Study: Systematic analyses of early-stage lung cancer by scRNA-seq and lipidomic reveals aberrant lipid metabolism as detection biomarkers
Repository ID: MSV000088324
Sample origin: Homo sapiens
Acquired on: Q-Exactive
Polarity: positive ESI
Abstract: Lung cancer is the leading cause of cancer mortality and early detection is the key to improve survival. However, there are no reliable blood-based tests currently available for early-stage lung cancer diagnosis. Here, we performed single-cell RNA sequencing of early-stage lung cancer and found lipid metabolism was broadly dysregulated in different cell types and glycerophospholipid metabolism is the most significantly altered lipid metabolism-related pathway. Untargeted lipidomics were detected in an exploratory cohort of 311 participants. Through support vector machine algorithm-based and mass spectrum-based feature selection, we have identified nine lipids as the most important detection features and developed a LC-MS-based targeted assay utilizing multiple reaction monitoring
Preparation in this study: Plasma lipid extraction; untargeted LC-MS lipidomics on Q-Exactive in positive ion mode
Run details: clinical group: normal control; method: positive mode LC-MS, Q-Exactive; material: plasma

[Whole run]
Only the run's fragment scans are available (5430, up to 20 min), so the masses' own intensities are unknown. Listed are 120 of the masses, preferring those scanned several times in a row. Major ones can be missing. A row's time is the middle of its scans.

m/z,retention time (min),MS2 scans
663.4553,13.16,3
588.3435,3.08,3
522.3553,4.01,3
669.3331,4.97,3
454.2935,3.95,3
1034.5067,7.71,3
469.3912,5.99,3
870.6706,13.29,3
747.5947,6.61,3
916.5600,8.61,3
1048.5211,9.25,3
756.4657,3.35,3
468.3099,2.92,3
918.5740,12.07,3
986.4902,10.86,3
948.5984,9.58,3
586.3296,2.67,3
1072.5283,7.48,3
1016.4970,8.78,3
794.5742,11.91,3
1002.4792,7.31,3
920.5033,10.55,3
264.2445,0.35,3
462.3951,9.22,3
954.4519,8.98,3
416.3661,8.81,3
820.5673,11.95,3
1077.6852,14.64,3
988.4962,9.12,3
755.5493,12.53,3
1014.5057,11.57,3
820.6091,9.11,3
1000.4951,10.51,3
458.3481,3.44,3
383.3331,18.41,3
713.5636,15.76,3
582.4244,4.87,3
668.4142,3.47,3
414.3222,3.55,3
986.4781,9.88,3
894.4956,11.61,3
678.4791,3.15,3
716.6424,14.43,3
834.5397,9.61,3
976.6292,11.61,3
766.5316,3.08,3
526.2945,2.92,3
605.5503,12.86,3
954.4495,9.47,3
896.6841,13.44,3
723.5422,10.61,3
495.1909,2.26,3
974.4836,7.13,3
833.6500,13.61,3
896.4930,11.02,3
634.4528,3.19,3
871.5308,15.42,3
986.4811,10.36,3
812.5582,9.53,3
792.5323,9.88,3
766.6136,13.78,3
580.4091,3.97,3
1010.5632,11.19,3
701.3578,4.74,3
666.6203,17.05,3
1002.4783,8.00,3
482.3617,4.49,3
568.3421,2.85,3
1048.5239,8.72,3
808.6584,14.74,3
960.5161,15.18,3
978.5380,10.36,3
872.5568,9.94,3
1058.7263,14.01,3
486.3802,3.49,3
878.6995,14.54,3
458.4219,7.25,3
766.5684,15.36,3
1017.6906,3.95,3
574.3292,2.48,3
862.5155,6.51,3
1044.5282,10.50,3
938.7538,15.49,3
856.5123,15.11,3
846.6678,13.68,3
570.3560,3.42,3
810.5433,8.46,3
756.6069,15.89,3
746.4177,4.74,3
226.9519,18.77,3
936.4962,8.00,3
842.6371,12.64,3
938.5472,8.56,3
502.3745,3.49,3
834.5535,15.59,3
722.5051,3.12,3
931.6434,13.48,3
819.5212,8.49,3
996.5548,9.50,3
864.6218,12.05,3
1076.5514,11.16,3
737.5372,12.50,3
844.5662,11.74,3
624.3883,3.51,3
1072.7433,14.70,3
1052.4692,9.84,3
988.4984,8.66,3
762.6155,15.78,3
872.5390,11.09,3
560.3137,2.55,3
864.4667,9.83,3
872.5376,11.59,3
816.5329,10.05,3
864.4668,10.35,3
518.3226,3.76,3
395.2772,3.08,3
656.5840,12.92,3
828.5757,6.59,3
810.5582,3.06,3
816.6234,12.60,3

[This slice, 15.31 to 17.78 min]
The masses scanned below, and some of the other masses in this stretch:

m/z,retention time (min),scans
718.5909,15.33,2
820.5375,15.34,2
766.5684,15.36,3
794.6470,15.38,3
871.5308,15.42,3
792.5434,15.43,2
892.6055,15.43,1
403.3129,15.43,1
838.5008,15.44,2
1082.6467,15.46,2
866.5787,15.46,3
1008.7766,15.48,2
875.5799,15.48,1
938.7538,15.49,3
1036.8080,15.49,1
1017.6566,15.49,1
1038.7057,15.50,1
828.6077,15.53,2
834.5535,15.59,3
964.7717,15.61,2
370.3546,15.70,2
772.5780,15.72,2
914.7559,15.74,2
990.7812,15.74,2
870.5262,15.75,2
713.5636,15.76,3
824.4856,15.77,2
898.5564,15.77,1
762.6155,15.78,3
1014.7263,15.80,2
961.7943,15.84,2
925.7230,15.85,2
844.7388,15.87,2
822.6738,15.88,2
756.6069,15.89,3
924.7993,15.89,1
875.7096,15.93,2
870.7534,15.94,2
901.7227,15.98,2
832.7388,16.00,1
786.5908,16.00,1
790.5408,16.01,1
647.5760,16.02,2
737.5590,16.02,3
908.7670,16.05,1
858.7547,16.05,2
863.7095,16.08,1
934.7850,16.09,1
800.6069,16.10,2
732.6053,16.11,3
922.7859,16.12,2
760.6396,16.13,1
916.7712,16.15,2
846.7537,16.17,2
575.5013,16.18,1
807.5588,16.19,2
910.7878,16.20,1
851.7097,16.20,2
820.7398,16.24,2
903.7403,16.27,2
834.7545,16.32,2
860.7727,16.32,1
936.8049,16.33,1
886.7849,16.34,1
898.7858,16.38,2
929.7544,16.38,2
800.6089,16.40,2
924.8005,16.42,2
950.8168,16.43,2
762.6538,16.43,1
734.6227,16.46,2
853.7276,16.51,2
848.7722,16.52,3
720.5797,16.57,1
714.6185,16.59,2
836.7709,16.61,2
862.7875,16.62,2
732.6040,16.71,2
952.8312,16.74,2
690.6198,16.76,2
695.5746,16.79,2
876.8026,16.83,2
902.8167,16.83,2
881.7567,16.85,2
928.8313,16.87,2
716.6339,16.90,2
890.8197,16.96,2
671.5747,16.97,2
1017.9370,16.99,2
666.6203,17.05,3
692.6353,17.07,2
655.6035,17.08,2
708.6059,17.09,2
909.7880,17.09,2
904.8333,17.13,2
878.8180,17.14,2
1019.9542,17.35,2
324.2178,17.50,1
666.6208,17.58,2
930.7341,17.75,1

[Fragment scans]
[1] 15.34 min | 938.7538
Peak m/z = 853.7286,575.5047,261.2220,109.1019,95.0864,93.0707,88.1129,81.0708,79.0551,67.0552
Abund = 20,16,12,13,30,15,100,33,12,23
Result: Low-mass fragments fit 109.1019 C8H13+, 95.0864 C7H11+, 93.0707 C7H9+, 88.1129 C5H14N+, 81.0708 C6H9+, 79.0551 C6H7+, 67.0552 C5H7+.

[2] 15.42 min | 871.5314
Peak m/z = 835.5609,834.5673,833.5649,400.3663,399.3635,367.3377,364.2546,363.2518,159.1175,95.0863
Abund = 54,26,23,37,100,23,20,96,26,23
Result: Mass differences fit HCl to 835.5609. Low-mass fragments fit 95.0863 C7H11+.

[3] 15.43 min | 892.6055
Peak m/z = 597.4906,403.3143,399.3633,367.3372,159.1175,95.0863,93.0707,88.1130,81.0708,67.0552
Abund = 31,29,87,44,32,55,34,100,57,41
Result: Low-mass fragments fit 95.0863 C7H11+, 93.0707 C7H9+, 88.1130 C5H14N+, 81.0708 C6H9+, 67.0552 C5H7+.

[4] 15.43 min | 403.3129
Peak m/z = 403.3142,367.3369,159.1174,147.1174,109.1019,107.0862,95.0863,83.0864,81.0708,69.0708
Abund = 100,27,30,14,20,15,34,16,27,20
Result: Mass differences fit HCl to 367.3369. Low-mass fragments fit 109.1019 C8H13+, 107.0862 C8H11+, 95.0863 C7H11+, 83.0864 C6H11+, 81.0708 C6H9+, 69.0708 C5H9+.

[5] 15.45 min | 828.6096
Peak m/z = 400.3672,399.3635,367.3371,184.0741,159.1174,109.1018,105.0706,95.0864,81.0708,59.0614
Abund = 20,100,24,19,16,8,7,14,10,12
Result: Low-mass fragments fit 109.1018 C8H13+, 105.0706 C8H9+, 95.0864 C7H11+, 81.0708 C6H9+, 59.0614 C2H7N2+.

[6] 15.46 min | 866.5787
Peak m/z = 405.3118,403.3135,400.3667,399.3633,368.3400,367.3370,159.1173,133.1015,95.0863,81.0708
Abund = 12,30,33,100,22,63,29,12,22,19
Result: Low-mass fragments fit 95.0863 C7H11+, 81.0708 C6H9+.

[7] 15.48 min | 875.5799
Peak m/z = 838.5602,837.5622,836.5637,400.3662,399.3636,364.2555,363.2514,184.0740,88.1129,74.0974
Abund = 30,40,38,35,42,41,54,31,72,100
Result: Low-mass fragments fit 88.1129 C5H14N+, 74.0974 C4H12N+.

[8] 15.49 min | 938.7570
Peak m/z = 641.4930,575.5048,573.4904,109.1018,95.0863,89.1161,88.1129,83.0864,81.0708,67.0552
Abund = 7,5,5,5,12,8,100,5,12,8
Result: Low-mass fragments fit 109.1018 C8H13+, 95.0863 C7H11+, 88.1129 C5H14N+, 81.0708 C6H9+, 67.0552 C5H7+.

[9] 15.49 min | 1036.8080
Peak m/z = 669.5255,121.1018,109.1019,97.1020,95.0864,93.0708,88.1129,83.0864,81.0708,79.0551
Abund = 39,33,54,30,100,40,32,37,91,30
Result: Low-mass fragments fit 121.1018 C9H13+, 109.1019 C8H13+, 97.1020 C7H13+, 95.0864 C7H11+, 93.0708 C7H9+, 88.1129 C5H14N+, 83.0864 C6H11+, 81.0708 C6H9+, 79.0551 C6H7+.

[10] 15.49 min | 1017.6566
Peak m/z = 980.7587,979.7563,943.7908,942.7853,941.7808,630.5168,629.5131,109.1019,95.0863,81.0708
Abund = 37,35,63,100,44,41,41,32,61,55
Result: Low-mass fragments fit 109.1019 C8H13+, 95.0863 C7H11+, 81.0708 C6H9+.

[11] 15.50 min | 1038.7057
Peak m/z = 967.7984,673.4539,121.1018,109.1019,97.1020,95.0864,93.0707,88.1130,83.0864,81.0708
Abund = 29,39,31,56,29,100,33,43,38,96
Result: Low-mass fragments fit 121.1018 C9H13+, 109.1019 C8H13+, 97.1020 C7H13+, 95.0864 C7H11+, 93.0707 C7H9+, 88.1130 C5H14N+, 83.0864 C6H11+, 81.0708 C6H9+.

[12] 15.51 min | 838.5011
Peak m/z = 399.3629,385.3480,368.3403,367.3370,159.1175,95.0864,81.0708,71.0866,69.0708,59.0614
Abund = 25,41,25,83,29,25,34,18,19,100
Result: Low-mass fragments fit 95.0864 C7H11+, 81.0708 C6H9+, 71.0866 C5H11+, 69.0708 C5H9+, 59.0614 C2H7N2+.

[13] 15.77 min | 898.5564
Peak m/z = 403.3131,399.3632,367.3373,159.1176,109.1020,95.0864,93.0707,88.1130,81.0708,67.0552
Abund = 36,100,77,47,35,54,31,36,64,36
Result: Low-mass fragments fit 159.1176 C12H15+, 109.1020 C8H13+, 95.0864 C7H11+, 93.0707 C7H9+, 88.1130 C5H14N+, 81.0708 C6H9+, 67.0552 C5H7+.

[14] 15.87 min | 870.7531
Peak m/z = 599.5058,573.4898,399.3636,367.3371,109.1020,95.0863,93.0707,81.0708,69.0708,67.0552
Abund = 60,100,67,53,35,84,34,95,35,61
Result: The ion is C55H100NO6+. Estimated probability 0.98.
Peak assignments:
  m/z 67.0552 C5H7+
  m/z 69.0708 C5H9+
  m/z 81.0708 C6H9+
  m/z 93.0707 C7H9+
  m/z 95.0863 C7H11+
  m/z 109.1020 C8H13+
  m/z 367.3371 C27H43+
  m/z 399.3636 C28H47O+
  m/z 573.4898 C37H65O4+
  m/z 599.5058 C39H67O4+

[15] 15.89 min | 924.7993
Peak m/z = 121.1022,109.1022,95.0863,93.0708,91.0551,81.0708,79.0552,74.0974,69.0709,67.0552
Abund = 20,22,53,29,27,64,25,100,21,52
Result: The ion is C59H106NO6+. Estimated probability 0.95. Class: Glycerolipids.
Peak assignments:
  m/z 67.0552 C5H7+
  m/z 69.0709 C5H9+
  m/z 79.0552 C6H7+
  m/z 81.0708 C6H9+
  m/z 91.0551 C7H7+
  m/z 93.0708 C7H9+
  m/z 95.0863 C7H11+
  m/z 109.1022 C8H13+
  m/z 121.1022 C9H13+

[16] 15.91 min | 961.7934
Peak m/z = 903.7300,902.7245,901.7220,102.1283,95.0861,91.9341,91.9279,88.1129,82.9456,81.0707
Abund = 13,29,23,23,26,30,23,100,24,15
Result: The ion is C61H105N2O6+. This ion alone may not settle the call. Estimated probability 0.92.
Peak assignments:
  m/z 81.0707 C6H9+
  m/z 88.1129 C5H14N+
  m/z 95.0861 C7H11+
  m/z 102.1283 C6H16N+
  m/z 902.7245 C58H96NO6+ (C3H9N lost)

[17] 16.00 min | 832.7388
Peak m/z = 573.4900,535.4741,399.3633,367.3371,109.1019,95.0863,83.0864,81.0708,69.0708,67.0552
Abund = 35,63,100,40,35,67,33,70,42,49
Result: Level 3: TG 49:3 | C52H94O6 | [M+NH4]+.
Peak assignments:
  m/z 67.0552 C5H7+
  m/z 69.0708 C5H9+
  m/z 81.0708 C6H9+
  m/z 83.0864 C6H11+
  m/z 95.0863 C7H11+
  m/z 109.1019 C8H13+
  m/z 367.3371 C27H43+
  m/z 399.3633 C28H47O+
  m/z 535.4741 C34H63O4+
  m/z 573.4900 C37H65O4+

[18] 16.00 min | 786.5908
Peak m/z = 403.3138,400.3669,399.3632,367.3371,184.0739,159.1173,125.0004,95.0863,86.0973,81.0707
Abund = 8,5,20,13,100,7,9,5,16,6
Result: Low-mass fragments fit 95.0863 C7H11+, 86.0973 C5H12N+, 81.0707 C6H9+.

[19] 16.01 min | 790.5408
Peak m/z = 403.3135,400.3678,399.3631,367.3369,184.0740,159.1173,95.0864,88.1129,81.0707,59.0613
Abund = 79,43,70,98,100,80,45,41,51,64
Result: Formula only (level 4): ion C45H77NO8P+; adduct uncertain.
Peak assignments:
  m/z 81.0707 C6H9+
  m/z 88.1129 C5H14N+
  m/z 95.0864 C7H11+
  m/z 159.1173 C12H15+
  m/z 367.3369 C27H43+
  m/z 399.3631 C28H47O+

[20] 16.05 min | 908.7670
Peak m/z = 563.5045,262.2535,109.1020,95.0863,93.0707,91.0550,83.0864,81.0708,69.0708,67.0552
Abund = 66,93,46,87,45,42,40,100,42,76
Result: The ion is C58H102NO6+. Estimated probability 1.00.
Peak assignments:
  m/z 67.0552 C5H7+
  m/z 69.0708 C5H9+
  m/z 81.0708 C6H9+
  m/z 83.0864 C6H11+
  m/z 91.0550 C7H7+
  m/z 93.0707 C7H9+
  m/z 95.0863 C7H11+
  m/z 109.1020 C8H13+
  m/z 262.2535 C18H32N+
  m/z 563.5045 C36H67O4+

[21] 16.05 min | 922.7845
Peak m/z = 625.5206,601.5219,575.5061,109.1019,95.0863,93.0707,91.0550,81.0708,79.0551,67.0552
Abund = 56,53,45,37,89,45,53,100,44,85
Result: triacylglycerol; TG 56:7; C59H100O6; [M+NH4]+.
Peak assignments:
  m/z 67.0552 C5H7+
  m/z 79.0551 C6H7+
  m/z 81.0708 C6H9+
  m/z 91.0550 C7H7+
  m/z 93.0707 C7H9+
  m/z 95.0863 C7H11+
  m/z 109.1019 C8H13+
  m/z 575.5061 C37H67O4+
  m/z 601.5219 C39H69O4+
  m/z 625.5206 C41H69O4+

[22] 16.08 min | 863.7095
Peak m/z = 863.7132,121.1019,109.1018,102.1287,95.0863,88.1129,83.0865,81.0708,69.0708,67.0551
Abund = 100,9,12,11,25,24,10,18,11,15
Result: Tentative composition C54H96NaO6+.
Peak assignments:
  m/z 67.0551 C5H7+
  m/z 69.0708 C5H9+
  m/z 81.0708 C6H9+
  m/z 83.0865 C6H11+
  m/z 95.0863 C7H11+
  m/z 109.1018 C8H13+
  m/z 121.1019 C9H13+
  m/z 863.7132 C54H96NaO6+ (precursor)

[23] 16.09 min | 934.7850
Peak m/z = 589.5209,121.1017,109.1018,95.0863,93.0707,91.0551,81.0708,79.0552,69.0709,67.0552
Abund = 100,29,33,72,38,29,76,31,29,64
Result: The ion is C60H104NO6+. Estimated probability 0.98. Class: Glycerolipids.
Peak assignments:
  m/z 67.0552 C5H7+
  m/z 69.0709 C5H9+
  m/z 79.0552 C6H7+
  m/z 81.0708 C6H9+
  m/z 91.0551 C7H7+
  m/z 93.0707 C7H9+
  m/z 95.0863 C7H11+
  m/z 109.1018 C8H13+
  m/z 121.1017 C9H13+
  m/z 589.5209 C38H69O4+

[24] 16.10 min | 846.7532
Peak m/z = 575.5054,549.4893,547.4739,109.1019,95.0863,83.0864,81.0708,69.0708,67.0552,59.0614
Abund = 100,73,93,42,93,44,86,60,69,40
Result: triacylglycerol; TG 50:3; C53H96O6; [M+NH4]+.
Peak assignments:
  m/z 67.0552 C5H7+
  m/z 69.0708 C5H9+
  m/z 81.0708 C6H9+
  m/z 83.0864 C6H11+
  m/z 95.0863 C7H11+
  m/z 109.1019 C8H13+
  m/z 547.4739 C35H63O4+
  m/z 549.4893 C35H65O4+
  m/z 575.5054 C37H67O4+

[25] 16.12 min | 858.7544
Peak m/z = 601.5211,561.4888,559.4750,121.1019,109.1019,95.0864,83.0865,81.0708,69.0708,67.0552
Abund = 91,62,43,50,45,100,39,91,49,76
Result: The ion is C54H100NO6+. Estimated probability 1.00.
Peak assignments:
  m/z 67.0552 C5H7+
  m/z 69.0708 C5H9+
  m/z 81.0708 C6H9+
  m/z 83.0865 C6H11+
  m/z 95.0864 C7H11+
  m/z 109.1019 C8H13+
  m/z 121.1019 C9H13+
  m/z 559.4750 C36H63O4+
  m/z 561.4888 C36H65O4+
  m/z 601.5211 C39H69O4+

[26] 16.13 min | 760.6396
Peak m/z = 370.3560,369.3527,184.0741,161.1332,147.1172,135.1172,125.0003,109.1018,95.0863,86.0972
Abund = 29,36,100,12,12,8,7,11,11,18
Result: Low-mass fragments fit 109.1018 C8H13+, 95.0863 C7H11+, 86.0972 C5H12N+.

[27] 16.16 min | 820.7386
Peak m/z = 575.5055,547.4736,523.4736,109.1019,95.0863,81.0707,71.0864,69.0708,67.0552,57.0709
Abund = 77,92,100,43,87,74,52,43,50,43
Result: triacylglycerol; TG 48:2; C51H94O6; [M+NH4]+.
Peak assignments:
  m/z 57.0709 C4H9+
  m/z 67.0552 C5H7+
  m/z 69.0708 C5H9+
  m/z 71.0864 C5H11+
  m/z 81.0707 C6H9+
  m/z 95.0863 C7H11+
  m/z 109.1019 C8H13+
  m/z 523.4736 C33H63O4+
  m/z 547.4736 C35H63O4+
  m/z 575.5055 C37H67O4+

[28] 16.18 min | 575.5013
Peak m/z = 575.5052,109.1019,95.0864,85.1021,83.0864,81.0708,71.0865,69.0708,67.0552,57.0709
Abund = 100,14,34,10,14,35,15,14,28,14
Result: The ion is C37H67O4+. Estimated probability 1.00.
Peak assignments:
  m/z 57.0709 C4H9+
  m/z 67.0552 C5H7+
  m/z 69.0708 C5H9+
  m/z 71.0865 C5H11+
  m/z 81.0708 C6H9+
  m/z 83.0864 C6H11+
  m/z 85.1021 C6H13+
  m/z 95.0864 C7H11+
  m/z 109.1019 C8H13+
  m/z 575.5052 C37H67O4+ (precursor)

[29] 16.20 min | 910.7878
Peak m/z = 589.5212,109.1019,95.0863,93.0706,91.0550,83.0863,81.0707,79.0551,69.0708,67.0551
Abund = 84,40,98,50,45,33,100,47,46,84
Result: Level 3: TG 55:6 | C58H100O6 | [M+NH4]+.
Peak assignments:
  m/z 67.0551 C5H7+
  m/z 69.0708 C5H9+
  m/z 79.0551 C6H7+
  m/z 81.0707 C6H9+
  m/z 83.0863 C6H11+
  m/z 91.0550 C7H7+
  m/z 93.0706 C7H9+
  m/z 95.0863 C7H11+
  m/z 109.1019 C8H13+
  m/z 589.5212 C38H69O4+

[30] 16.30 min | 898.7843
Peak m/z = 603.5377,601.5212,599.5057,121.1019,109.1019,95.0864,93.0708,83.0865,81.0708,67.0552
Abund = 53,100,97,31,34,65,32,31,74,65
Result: The ion is C57H104NO6+. Estimated probability 1.00.
Peak assignments:
  m/z 67.0552 C5H7+
  m/z 81.0708 C6H9+
  m/z 83.0865 C6H11+
  m/z 93.0708 C7H9+
  m/z 95.0864 C7H11+
  m/z 109.1019 C8H13+
  m/z 121.1019 C9H13+
  m/z 599.5057 C39H67O4+
  m/z 601.5212 C39H69O4+
  m/z 603.5377 C39H71O4+

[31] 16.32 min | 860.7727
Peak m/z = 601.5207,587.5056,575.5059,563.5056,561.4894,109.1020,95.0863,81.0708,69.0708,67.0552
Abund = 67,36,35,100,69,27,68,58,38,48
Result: triacylglycerol; TG 51:3; C54H98O6; [M+NH4]+.
Peak assignments:
  m/z 67.0552 C5H7+
  m/z 69.0708 C5H9+
  m/z 81.0708 C6H9+
  m/z 95.0863 C7H11+
  m/z 109.1020 C8H13+
  m/z 561.4894 C36H65O4+
  m/z 563.5056 C36H67O4+
  m/z 575.5059 C37H67O4+
  m/z 587.5056 C38H67O4+
  m/z 601.5207 C39H69O4+

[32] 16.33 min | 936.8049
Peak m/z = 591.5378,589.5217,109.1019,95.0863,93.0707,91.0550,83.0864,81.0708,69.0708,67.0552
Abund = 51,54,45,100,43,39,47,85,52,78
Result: The ion is C60H106NO6+. Estimated probability 0.91.
Peak assignments:
  m/z 67.0552 C5H7+
  m/z 69.0708 C5H9+
  m/z 81.0708 C6H9+
  m/z 83.0864 C6H11+
  m/z 91.0550 C7H7+
  m/z 93.0707 C7H9+
  m/z 95.0863 C7H11+
  m/z 109.1019 C8H13+
  m/z 589.5217 C38H69O4+
  m/z 591.5378 C38H71O4+

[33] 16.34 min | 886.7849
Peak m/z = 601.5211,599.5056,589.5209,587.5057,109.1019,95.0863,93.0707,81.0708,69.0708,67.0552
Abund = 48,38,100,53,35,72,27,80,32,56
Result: Lipid: TG 53:4 (C56H100O6, [M+NH4]+).
Peak assignments:
  m/z 67.0552 C5H7+
  m/z 69.0708 C5H9+
  m/z 81.0708 C6H9+
  m/z 93.0707 C7H9+
  m/z 95.0863 C7H11+
  m/z 109.1019 C8H13+
  m/z 587.5057 C38H67O4+
  m/z 589.5209 C38H69O4+
  m/z 599.5056 C39H67O4+
  m/z 601.5211 C39H69O4+

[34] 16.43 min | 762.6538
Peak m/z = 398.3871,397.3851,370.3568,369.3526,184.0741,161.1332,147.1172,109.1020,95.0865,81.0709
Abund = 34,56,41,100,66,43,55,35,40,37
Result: Low-mass fragments fit 109.1020 C8H13+, 95.0865 C7H11+, 81.0709 C6H9+.

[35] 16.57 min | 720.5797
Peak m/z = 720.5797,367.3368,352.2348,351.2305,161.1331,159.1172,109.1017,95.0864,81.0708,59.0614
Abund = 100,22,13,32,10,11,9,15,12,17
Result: Likely the lipid CE 22:6 (C49H76O2, [M+Na]+). What was isolated is the M+1 isotope of that ion. Estimated probability 0.71.

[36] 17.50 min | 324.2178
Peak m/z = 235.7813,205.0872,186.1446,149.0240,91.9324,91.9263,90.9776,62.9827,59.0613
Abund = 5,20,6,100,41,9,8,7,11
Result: Ion C18H30NO4+, likely [M+NH4]+ of C18H26O4; structure open. Estimated probability 0.76. Class: Benzene and substituted derivatives.
Possible structures for C18H26O4 [M+NH4]+ (probability):
  Dipentyl phthalate, CCCCCOC(=O)c1ccccc1C(=O)OCCCCC 8%
  1-O-hexyl 2-O-(2-methylpropyl) benzene-1,2-dicarboxylate, CCCCCCOC(=O)c1ccccc1C(=O)OCC(C)C 3%
  1-O-butyl 2-O-hexyl benzene-1,2-dicarboxylate, CCCCCCOC(=O)c1ccccc1C(=O)OCCCC 3%
  something else 86%
Peak assignments:
  m/z 149.0240 C8H5O3+

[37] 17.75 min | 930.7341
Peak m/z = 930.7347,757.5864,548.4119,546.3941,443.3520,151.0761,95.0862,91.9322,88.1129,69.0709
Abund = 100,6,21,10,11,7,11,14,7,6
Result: Low-mass fragments fit 95.0862 C7H11+, 88.1129 C5H14N+, 69.0709 C5H9+.

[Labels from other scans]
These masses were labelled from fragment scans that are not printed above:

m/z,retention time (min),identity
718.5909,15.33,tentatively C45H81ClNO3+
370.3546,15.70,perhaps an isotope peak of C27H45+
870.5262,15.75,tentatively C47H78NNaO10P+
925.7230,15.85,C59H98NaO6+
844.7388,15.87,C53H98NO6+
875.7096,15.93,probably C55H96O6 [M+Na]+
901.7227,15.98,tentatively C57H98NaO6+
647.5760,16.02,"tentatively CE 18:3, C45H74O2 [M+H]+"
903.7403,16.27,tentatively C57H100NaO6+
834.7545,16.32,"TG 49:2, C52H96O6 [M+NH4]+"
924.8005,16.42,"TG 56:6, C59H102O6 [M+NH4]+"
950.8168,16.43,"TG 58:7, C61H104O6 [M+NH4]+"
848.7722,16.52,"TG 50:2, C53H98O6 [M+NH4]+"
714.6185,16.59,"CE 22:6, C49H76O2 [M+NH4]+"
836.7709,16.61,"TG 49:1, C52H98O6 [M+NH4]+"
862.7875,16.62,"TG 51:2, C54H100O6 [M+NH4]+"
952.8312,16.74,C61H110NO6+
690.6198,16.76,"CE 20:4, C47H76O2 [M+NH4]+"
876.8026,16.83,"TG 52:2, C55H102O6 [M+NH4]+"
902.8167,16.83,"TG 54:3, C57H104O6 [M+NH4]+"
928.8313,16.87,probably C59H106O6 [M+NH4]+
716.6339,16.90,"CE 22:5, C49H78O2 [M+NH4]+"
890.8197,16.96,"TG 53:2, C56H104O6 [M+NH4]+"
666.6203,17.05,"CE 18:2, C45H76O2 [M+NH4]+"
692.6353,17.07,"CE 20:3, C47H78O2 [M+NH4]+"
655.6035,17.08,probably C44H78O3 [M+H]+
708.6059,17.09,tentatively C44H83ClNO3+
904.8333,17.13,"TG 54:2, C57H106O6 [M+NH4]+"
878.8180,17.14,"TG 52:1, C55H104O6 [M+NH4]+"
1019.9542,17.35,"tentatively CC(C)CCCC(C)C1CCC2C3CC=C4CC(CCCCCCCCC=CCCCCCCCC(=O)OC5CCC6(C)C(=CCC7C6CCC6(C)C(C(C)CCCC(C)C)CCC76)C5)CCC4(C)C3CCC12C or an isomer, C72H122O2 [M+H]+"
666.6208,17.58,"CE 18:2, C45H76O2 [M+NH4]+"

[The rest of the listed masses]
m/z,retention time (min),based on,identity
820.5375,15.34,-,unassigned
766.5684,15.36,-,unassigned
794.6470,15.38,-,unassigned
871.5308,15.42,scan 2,unassigned
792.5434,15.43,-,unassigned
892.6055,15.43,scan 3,unassigned
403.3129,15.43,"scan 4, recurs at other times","unassigned (perhaps background, or a peak's tail)"
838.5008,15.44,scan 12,unassigned
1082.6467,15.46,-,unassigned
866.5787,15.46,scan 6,unassigned
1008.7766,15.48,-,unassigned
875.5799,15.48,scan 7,unassigned
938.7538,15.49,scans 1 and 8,unassigned
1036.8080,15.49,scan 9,unassigned
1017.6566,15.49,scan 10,unassigned
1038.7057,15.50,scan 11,unassigned
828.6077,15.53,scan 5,unassigned
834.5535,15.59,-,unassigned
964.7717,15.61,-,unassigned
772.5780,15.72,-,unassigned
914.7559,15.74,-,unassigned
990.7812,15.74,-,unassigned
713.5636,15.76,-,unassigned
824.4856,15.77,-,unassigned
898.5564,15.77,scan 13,unassigned
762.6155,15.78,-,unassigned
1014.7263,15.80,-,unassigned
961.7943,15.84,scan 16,probably C61H105N2O6+
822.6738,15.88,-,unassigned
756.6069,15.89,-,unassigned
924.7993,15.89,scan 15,C59H106NO6+
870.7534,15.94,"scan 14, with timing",probably [M+NH4]+ of the molecule that gives 875.7096 (C55H96O6)
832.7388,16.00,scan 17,"TG 49:3, C52H94O6 [M+NH4]+"
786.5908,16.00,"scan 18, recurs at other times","unassigned (perhaps background, or a peak's tail)"
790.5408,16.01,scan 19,C45H77NO8P+
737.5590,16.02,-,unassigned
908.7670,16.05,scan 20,C58H102NO6+
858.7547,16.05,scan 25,C54H100NO6+
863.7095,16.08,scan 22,tentatively C54H96NaO6+
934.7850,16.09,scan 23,C60H104NO6+
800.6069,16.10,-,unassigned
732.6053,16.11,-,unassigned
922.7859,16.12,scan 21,"TG 56:7, C59H100O6 [M+NH4]+"
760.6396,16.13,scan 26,unassigned
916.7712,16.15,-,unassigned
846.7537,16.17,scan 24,"TG 50:3, C53H96O6 [M+NH4]+"
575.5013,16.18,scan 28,C37H67O4+
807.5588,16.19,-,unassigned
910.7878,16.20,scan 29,"TG 55:6, C58H100O6 [M+NH4]+"
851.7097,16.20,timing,probably [M+Na]+ of the molecule that gives 846.7537 (TG 50:3)
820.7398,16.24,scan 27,"TG 48:2, C51H94O6 [M+NH4]+"
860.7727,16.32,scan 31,"TG 51:3, C54H98O6 [M+NH4]+"
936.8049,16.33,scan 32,C60H106NO6+
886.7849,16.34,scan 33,"TG 53:4, C56H100O6 [M+NH4]+"
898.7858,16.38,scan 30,C57H104NO6+
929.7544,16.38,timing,probably [M+Na]+ of the molecule that gives 924.8005 (TG 56:6)
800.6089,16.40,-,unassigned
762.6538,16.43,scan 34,unassigned
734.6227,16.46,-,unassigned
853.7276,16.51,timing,probably [M+Na]+ of the molecule that gives 848.7722 (TG 50:2)
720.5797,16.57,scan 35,perhaps an isotope peak of C49H76NaO2+
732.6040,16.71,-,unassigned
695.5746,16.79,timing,probably [M+Na]+ of the molecule that gives 690.6198 (CE 20:4)
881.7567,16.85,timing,probably [M+Na]+ of the molecule that gives 876.8026 (TG 52:2)
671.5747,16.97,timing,probably [M+Na]+ of the molecule that gives 666.6203 (CE 18:2)
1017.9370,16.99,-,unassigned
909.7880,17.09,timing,probably [M+Na]+ of the molecule that gives 904.8333 (TG 54:2)
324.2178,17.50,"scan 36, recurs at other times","probably C18H26O4 [M+NH4]+ (perhaps background, or a peak's tail)"
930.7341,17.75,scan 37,unassigned

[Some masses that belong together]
- At 15.93 min, 2 masses probably come from one molecule, C55H96O6: 875.7096 [M+Na]+ and 870.7534 [M+NH4]+.
- At 16.17 min, 2 masses probably come from one molecule, TG 50:3 (C53H96O6): 846.7537 [M+NH4]+ and 851.7097 [M+Na]+.
- At 16.42 min, 2 masses probably come from one molecule, TG 56:6 (C59H102O6): 924.8005 [M+NH4]+ and 929.7544 [M+Na]+.
- At 16.52 min, 2 masses probably come from one molecule, TG 50:2 (C53H98O6): 848.7722 [M+NH4]+ and 853.7276 [M+Na]+.
- At 16.76 min, 2 masses probably come from one molecule, CE 20:4 (C47H76O2): 690.6198 [M+NH4]+ and 695.5746 [M+Na]+.
- At 16.83 min, 2 masses probably come from one molecule, TG 52:2 (C55H102O6): 876.8026 [M+NH4]+ and 881.7567 [M+Na]+.
- At 17.05 min, 2 masses probably come from one molecule, CE 18:2 (C45H76O2): 666.6203 [M+NH4]+ and 671.5747 [M+Na]+.
- At 17.13 min, 2 masses probably come from one molecule, TG 54:2 (C57H106O6): 904.8333 [M+NH4]+ and 909.7880 [M+Na]+.